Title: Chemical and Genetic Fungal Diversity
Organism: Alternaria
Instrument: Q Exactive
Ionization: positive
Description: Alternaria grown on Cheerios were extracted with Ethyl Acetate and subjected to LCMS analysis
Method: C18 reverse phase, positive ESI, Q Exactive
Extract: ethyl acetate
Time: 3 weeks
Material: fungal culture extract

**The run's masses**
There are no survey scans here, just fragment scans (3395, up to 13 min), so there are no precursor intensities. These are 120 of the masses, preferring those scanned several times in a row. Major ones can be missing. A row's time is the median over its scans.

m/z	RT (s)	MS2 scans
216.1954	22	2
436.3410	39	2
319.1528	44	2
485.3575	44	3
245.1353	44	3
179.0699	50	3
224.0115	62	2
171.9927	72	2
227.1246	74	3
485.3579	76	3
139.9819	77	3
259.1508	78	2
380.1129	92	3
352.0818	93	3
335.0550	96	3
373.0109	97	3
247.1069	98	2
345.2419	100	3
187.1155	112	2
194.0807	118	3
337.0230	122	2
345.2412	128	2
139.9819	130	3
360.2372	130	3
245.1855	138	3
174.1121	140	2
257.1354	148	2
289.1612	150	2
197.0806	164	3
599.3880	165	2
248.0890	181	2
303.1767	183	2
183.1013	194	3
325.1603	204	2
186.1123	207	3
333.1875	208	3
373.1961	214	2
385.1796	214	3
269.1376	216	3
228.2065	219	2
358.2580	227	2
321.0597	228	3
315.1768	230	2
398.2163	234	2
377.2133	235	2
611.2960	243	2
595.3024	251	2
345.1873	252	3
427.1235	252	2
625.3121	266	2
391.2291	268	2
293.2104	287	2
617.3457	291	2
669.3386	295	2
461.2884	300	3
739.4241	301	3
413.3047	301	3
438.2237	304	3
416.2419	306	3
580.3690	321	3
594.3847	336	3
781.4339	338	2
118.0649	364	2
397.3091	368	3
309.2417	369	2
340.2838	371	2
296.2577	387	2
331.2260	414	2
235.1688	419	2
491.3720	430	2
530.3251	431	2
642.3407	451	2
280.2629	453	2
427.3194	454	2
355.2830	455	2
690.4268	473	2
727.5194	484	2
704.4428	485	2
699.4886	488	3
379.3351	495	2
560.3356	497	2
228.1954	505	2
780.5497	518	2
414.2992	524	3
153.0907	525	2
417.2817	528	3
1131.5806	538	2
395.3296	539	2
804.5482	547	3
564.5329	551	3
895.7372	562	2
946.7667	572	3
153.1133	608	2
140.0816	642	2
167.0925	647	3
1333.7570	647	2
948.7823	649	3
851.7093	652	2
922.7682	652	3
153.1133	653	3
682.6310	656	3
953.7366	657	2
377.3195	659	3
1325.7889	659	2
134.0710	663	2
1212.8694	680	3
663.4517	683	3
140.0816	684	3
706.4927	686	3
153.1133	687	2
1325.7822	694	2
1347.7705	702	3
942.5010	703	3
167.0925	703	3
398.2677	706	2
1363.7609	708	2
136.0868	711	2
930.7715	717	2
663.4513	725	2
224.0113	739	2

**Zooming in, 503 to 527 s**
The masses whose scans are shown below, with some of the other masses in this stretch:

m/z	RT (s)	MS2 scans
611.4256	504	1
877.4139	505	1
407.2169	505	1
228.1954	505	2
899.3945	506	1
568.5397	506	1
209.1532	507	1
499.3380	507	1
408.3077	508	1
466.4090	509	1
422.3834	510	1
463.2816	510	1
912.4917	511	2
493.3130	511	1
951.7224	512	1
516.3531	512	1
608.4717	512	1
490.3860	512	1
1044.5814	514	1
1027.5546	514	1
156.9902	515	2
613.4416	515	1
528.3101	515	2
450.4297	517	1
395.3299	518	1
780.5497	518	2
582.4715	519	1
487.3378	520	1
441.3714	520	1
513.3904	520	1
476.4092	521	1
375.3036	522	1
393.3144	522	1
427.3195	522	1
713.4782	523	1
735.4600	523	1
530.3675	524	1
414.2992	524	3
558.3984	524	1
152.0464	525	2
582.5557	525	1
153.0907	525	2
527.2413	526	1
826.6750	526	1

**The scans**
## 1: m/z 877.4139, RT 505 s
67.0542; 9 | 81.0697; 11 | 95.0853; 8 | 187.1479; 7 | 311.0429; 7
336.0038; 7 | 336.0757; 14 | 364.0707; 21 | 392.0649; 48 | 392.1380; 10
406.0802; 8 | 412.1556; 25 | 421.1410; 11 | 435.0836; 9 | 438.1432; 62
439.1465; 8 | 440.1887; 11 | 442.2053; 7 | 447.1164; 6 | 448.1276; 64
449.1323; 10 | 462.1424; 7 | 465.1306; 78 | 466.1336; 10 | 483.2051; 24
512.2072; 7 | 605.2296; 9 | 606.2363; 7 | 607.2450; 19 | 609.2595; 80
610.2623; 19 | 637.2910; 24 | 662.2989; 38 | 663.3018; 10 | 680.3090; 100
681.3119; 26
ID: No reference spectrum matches. Formula: undetermined. Small ions: 95.0853 C7H11+, 81.0697 C6H9+, 67.0542 C5H7+.

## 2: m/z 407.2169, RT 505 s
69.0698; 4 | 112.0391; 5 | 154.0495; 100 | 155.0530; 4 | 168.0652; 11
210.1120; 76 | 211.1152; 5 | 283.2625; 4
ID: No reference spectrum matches. Formula candidates: C21H31N2O6+ 0.59. Assuming C21H31N2O6+: peaks explained: 210.1120 C11H16NO3+, 168.0652 C8H10NO3+, 154.0495 C7H8NO3+, 112.0391 C5H6NO2+.

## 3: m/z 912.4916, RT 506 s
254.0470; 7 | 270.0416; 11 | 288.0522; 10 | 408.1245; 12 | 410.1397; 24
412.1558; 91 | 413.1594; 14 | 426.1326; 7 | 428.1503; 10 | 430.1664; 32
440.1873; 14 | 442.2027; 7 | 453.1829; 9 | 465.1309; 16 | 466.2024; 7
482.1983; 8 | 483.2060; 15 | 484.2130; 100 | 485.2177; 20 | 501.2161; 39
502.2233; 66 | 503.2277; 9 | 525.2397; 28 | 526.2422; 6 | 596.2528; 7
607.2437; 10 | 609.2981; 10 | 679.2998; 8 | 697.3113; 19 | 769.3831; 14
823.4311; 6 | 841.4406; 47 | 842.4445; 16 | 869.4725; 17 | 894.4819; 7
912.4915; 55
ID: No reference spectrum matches. Formula: undetermined.

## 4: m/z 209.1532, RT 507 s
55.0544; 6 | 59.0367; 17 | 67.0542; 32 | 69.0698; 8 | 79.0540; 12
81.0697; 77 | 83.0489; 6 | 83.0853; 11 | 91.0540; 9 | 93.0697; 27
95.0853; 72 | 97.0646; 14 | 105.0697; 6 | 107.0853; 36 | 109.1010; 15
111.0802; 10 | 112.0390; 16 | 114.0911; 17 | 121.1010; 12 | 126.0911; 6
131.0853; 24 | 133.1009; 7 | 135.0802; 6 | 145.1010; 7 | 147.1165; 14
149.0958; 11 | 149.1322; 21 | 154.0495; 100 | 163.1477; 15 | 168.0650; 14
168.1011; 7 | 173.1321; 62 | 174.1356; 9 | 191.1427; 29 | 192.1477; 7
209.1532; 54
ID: Ion formula C13H21O2+; adduct and structure open.
Assigned peaks:
  m/z 55.0544 C4H7+
  m/z 67.0542 C5H7+
  m/z 69.0698 C5H9+
  m/z 79.0540 C6H7+
  m/z 81.0697 C6H9+
  m/z 83.0489 C5H7O+
  m/z 83.0853 C6H11+
  m/z 91.0540 C7H7+
  m/z 93.0697 C7H9+
  m/z 95.0853 C7H11+
  m/z 97.0646 C6H9O+
  m/z 105.0697 C8H9+
  m/z 107.0853 C8H11+
  m/z 109.1010 C8H13+
  m/z 111.0802 C7H11O+ (loss of C6H10O)
  m/z 121.1010 C9H13+ (loss of C4H8O2)
  m/z 131.0853 C10H11+
  m/z 133.1009 C10H13+ (loss of C3H8O2)
  m/z 135.0802 C9H11O+ (loss of C4H10O)
  m/z 145.1010 C11H13+
  m/z 147.1165 C11H15+ (loss of C2H6O2)
  m/z 149.0958 C10H13O+ (loss of C3H8O)
  m/z 149.1322 C11H17+ (loss of C2H4O2)
  m/z 163.1477 C12H19+ (loss of CH2O2)
  m/z 173.1321 C13H17+ (loss of 2 H2O)
  m/z 191.1427 C13H19O+ (loss of H2O)
  m/z 209.1532 precursor

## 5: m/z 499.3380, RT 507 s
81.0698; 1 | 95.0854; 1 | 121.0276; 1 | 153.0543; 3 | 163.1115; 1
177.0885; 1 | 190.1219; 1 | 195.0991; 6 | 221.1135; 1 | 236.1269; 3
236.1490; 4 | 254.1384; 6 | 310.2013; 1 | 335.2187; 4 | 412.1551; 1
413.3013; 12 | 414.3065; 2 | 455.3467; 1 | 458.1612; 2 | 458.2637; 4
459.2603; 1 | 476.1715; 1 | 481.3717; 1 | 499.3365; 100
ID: Best ion formula, uncertain: C29H48NaO5+. A better scan would help confirm this.

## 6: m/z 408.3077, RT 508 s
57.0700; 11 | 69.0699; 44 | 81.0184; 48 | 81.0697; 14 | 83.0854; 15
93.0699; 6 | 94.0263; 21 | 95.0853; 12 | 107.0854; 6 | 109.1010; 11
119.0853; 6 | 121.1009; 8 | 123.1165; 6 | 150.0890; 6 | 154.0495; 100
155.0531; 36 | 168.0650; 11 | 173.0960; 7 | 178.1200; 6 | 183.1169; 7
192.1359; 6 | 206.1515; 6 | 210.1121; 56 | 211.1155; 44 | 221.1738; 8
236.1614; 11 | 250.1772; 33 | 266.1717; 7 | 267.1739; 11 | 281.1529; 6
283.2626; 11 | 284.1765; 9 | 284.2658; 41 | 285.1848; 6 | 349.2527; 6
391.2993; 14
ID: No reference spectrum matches. Formula: undetermined. Small ions: 168.0650 C8H10NO3+, 154.0495 C7H8NO3+, 123.1165 C9H15+, 121.1009 C9H13+, 119.0853 C9H11+, 109.1010 C8H13+, 107.0854 C8H11+, 95.0853 C7H11+, 93.0699 C7H9+, 83.0854 C6H11+, 81.0697 C6H9+, 69.0699 C5H9+, 57.0700 C4H9+.

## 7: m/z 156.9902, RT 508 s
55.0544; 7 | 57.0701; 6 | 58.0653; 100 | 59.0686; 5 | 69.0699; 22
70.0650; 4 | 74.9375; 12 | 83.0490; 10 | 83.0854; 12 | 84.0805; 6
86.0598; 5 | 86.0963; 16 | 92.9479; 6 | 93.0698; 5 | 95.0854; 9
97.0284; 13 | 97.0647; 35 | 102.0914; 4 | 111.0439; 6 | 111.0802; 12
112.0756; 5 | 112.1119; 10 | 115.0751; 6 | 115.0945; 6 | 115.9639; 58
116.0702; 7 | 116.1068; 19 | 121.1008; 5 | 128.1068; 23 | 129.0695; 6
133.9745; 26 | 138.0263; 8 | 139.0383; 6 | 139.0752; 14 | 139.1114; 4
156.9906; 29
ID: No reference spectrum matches. Formula: undetermined.

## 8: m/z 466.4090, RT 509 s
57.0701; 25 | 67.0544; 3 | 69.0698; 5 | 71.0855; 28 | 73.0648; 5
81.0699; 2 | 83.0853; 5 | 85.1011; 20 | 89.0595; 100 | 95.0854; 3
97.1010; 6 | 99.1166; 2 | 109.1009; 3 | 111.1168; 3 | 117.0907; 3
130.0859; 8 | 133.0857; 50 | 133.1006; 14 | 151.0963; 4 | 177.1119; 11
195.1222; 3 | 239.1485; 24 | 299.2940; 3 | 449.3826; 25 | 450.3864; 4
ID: [M+NH4]+ of C25H52O6; a weak lead is CCCCCCCCCCCCCCCOCCOCCOCCOCCOCCO or something close to it.
Assigned peaks:
  m/z 57.0701 C4H9+
  m/z 69.0698 C5H9+
  m/z 71.0855 C5H11+
  m/z 73.0648 C4H9O+
  m/z 83.0853 C6H11+
  m/z 85.1011 C6H13+
  m/z 97.1010 C7H13+
  m/z 133.1006 C10H13+
  m/z 239.1485 C10H23O6+
  m/z 449.3826 C25H53O6+ (loss of NH3)

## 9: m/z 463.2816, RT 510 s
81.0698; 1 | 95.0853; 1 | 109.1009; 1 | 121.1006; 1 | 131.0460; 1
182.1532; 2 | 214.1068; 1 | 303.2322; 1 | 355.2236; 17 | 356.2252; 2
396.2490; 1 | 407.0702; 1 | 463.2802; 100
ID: Likely formula C28H40O4 ([M+Na]+, ion C28H40NaO4+). A better scan would help confirm this.
Assigned peaks:
  m/z 81.0698 C6H9+
  m/z 95.0853 C7H11+
  m/z 109.1009 C8H13+
  m/z 131.0460 C7H8NaO+
  m/z 355.2236 C21H32NaO3+
  m/z 463.2802 precursor
Possible structures for C28H40O4 [M+Na]+ (probability):
  Jiangxienone, CC(C)C(C)C=CC(C)C1CCC2C(=CC(=O)OC3(C)CCC=CC3=O)C(=O)CCC21C, p=25%
  CCCCCC=CCC1OC1C=CC(CC=CCCCC(=O)OC)OCc1ccccc1, p=5%
  C=CC1(C)CC(O)C2(C)C(C)CCC3(CCC(=O)C32)C(C)C1OCOCc1ccccc1, p=3%
  none of these, p=67%

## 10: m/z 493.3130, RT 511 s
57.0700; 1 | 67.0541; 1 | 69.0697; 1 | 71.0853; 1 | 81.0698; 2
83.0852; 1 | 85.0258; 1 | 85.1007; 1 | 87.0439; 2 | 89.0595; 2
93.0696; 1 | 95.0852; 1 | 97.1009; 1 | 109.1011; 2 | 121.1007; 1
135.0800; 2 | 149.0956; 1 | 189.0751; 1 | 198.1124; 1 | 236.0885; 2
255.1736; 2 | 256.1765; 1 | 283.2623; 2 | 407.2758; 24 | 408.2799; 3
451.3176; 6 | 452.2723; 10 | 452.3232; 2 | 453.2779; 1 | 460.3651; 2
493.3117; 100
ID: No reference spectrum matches. Formula candidates: C26H46NaO7+ 0.13. Small ions: 135.0800 C9H11O+, 109.1011 C8H13+, 89.0595 C4H9O2+, 87.0439 C4H7O2+, 81.0698 C6H9+.

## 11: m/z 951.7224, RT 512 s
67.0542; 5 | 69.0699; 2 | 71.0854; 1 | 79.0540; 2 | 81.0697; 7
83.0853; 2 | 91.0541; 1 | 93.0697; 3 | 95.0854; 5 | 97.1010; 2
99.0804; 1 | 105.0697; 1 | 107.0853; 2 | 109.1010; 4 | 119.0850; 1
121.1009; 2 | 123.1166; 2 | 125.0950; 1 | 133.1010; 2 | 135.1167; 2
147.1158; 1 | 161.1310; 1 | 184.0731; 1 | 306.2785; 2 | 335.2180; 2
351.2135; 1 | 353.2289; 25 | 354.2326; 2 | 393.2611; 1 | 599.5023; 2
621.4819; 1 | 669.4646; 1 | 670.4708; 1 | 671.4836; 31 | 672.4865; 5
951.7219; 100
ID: Best ion formula, uncertain: C57H100NaO9+.
Assigned peaks:
  m/z 67.0542 C5H7+
  m/z 69.0699 C5H9+
  m/z 71.0854 C5H11+
  m/z 79.0540 C6H7+
  m/z 81.0697 C6H9+
  m/z 83.0853 C6H11+
  m/z 93.0697 C7H9+
  m/z 95.0854 C7H11+
  m/z 97.1010 C7H13+
  m/z 105.0697 C8H9+
  m/z 107.0853 C8H11+
  m/z 109.1010 C8H13+
  m/z 121.1009 C9H13+
  m/z 123.1166 C9H15+
  m/z 133.1010 C10H13+
  m/z 135.1167 C10H15+
  m/z 147.1158 C11H15+
  m/z 335.2180 C18H32NaO4+
  m/z 353.2289 C18H34NaO5+
  m/z 599.5023 C39H67O4+
  m/z 671.4836 C39H68NaO7+
  m/z 951.7219 precursor

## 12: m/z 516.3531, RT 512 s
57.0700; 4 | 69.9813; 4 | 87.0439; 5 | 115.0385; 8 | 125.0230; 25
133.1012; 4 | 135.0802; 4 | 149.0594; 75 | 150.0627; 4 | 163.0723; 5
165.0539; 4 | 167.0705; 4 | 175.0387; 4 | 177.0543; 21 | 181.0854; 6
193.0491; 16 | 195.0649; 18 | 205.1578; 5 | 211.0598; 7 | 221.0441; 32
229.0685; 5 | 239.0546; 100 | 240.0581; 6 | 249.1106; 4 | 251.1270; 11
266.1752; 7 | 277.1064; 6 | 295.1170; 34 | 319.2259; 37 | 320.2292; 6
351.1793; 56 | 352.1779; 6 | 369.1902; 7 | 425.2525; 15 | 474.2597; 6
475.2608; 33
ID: Likely formula C27H46O8 ([M+NH4]+, ion C27H50NO8+).
Assigned peaks:
  m/z 57.0700 C4H9+
  m/z 87.0439 C4H7O2+
  m/z 115.0385 C5H7O3+
  m/z 125.0230 C6H5O3+
  m/z 133.1012 C10H13+
  m/z 149.0594 C9H9O2+
  m/z 177.0543 C10H9O3+
  m/z 181.0854 C10H13O3+
  m/z 193.0491 C10H9O4+
  m/z 195.0649 C10H11O4+
  m/z 205.1578 C14H21O+
  m/z 211.0598 C10H11O5+
  m/z 221.0441 C11H9O5+
  m/z 239.0546 C11H11O6+
  m/z 251.1270 C14H19O4+
  m/z 266.1752 C15H24NO3+
  m/z 277.1064 C15H17O5+

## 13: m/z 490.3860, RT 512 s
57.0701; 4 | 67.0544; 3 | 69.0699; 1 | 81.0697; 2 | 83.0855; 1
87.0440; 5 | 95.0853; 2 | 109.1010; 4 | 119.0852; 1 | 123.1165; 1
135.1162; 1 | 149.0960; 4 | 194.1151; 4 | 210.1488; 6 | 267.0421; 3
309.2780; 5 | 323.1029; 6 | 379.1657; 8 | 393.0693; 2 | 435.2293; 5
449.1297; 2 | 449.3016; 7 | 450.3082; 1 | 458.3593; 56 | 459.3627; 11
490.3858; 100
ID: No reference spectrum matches. Formula: undetermined. Mass differences fit CH4O to 458.3593. Small ions: 149.0960 C10H13O+, 109.1010 C8H13+, 87.0440 C4H7O2+, 57.0701 C4H9+.

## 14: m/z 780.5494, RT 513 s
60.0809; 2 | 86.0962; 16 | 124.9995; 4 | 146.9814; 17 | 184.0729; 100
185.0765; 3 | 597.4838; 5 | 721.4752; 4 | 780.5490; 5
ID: Probably PC 36:5, C44H78NO8P, as [M+H]+.
Assigned peaks:
  m/z 86.0962 C5H12N+
  m/z 184.0729 C5H15NO4P+
  m/z 597.4838 C32H70O7P+
  m/z 780.5490 precursor

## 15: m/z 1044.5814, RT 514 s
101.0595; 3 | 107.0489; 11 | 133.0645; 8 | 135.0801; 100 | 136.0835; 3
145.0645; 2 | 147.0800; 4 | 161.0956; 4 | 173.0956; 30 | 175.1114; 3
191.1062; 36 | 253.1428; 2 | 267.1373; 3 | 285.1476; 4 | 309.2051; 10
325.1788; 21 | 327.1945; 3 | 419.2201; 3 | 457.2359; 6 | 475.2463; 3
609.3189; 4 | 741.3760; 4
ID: Likely formula C63H78O12 ([M+NH4]+, ion C63H82NO12+).
Assigned peaks:
  m/z 107.0489 C7H7O+
  m/z 133.0645 C9H9O+
  m/z 135.0801 C9H11O+
  m/z 173.0956 C12H13O+
  m/z 191.1062 C12H15O2+
  m/z 309.2051 C18H29O4+
  m/z 325.1788 C21H25O3+
  m/z 457.2359 C30H33O4+

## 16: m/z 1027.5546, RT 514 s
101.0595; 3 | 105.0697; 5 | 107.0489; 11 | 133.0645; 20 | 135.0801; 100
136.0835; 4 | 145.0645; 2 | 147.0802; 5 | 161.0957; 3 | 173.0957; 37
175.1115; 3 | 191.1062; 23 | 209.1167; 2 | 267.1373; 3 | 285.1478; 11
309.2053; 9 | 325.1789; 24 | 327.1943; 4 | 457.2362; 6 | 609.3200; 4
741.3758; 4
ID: Comes out with scan 15, and the two masses fit one molecule, C63H78O12, as [M+NH4]+ there and [M+H]+ here. The ion is then C63H79O12+.
Assigned peaks:
  m/z 105.0697 C8H9+
  m/z 107.0489 C7H7O+
  m/z 133.0645 C9H9O+
  m/z 135.0801 C9H11O+
  m/z 147.0802 C10H11O+
  m/z 173.0957 C12H13O+
  m/z 191.1062 C12H15O2+
  m/z 285.1478 C18H21O3+
  m/z 309.2053 C18H29O4+
  m/z 325.1789 C21H25O3+
  m/z 457.2362 C30H33O4+
  m/z 609.3200 C39H45O6+

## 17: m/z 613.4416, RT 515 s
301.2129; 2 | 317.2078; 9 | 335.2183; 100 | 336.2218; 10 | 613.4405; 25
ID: Best ion formula, uncertain: C33H61N2O8+. A better scan would help confirm this.

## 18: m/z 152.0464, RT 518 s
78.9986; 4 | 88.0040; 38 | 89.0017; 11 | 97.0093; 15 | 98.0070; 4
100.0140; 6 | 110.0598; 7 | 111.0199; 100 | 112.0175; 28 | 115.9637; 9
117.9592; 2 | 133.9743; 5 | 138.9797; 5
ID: Best ion formula, uncertain: C6H11KNO+. Another ion of the same compound would help confirm this.
Assigned peaks:
  m/z 111.0199 C4H8KO+ (loss of C2H3N)

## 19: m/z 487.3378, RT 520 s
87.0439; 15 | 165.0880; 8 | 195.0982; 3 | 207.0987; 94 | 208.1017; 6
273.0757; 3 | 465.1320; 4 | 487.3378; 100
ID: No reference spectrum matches. Formula candidates: C28H48NaO5+ 0.10. Small ions: 87.0439 C4H7O2+.

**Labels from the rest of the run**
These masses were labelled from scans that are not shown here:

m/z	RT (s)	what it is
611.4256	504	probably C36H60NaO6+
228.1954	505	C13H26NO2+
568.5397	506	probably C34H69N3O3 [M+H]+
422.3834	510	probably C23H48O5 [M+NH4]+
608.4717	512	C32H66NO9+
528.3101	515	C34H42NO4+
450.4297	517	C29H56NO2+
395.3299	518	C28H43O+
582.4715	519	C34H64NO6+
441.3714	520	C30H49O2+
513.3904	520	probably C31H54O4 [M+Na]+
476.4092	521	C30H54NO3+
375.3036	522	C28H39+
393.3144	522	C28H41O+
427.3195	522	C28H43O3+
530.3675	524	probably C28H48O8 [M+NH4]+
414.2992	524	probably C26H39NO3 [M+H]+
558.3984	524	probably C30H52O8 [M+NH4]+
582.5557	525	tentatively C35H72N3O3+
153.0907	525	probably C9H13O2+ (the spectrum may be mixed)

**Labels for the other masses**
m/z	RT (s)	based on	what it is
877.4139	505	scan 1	not assigned
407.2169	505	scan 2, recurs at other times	not assigned (perhaps background, or a peak's tail)
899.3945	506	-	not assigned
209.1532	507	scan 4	C13H21O2+
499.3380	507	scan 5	tentatively C29H48NaO5+
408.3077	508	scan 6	not assigned
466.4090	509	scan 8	tentatively CCCCCCCCCCCCCCCOCCOCCOCCOCCOCCO or an isomer, C25H52O6 [M+NH4]+, usually a lab contaminant
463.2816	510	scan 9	probably C28H40O4 [M+Na]+
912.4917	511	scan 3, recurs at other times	not assigned (perhaps background, or a peak's tail)
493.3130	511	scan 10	not assigned
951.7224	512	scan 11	tentatively C57H100NaO9+
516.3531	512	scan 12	probably C27H46O8 [M+NH4]+
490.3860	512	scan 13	not assigned
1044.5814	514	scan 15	probably C63H78O12 [M+NH4]+
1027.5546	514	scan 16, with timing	probably [M+H]+ of the molecule that gives 1044.5814 (C63H78O12)
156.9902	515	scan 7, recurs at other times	not assigned (perhaps background, or a peak's tail)
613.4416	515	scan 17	tentatively C33H61N2O8+
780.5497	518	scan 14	likely PC 36:5, C44H78NO8P [M+H]+
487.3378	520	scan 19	not assigned
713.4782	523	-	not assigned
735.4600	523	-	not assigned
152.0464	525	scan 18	tentatively C6H11KNO+
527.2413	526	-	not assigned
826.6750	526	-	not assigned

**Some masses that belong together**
- At 514 s, 2 masses probably come from one molecule, C63H78O12: 1044.5814 [M+NH4]+ and 1027.5546 [M+H]+.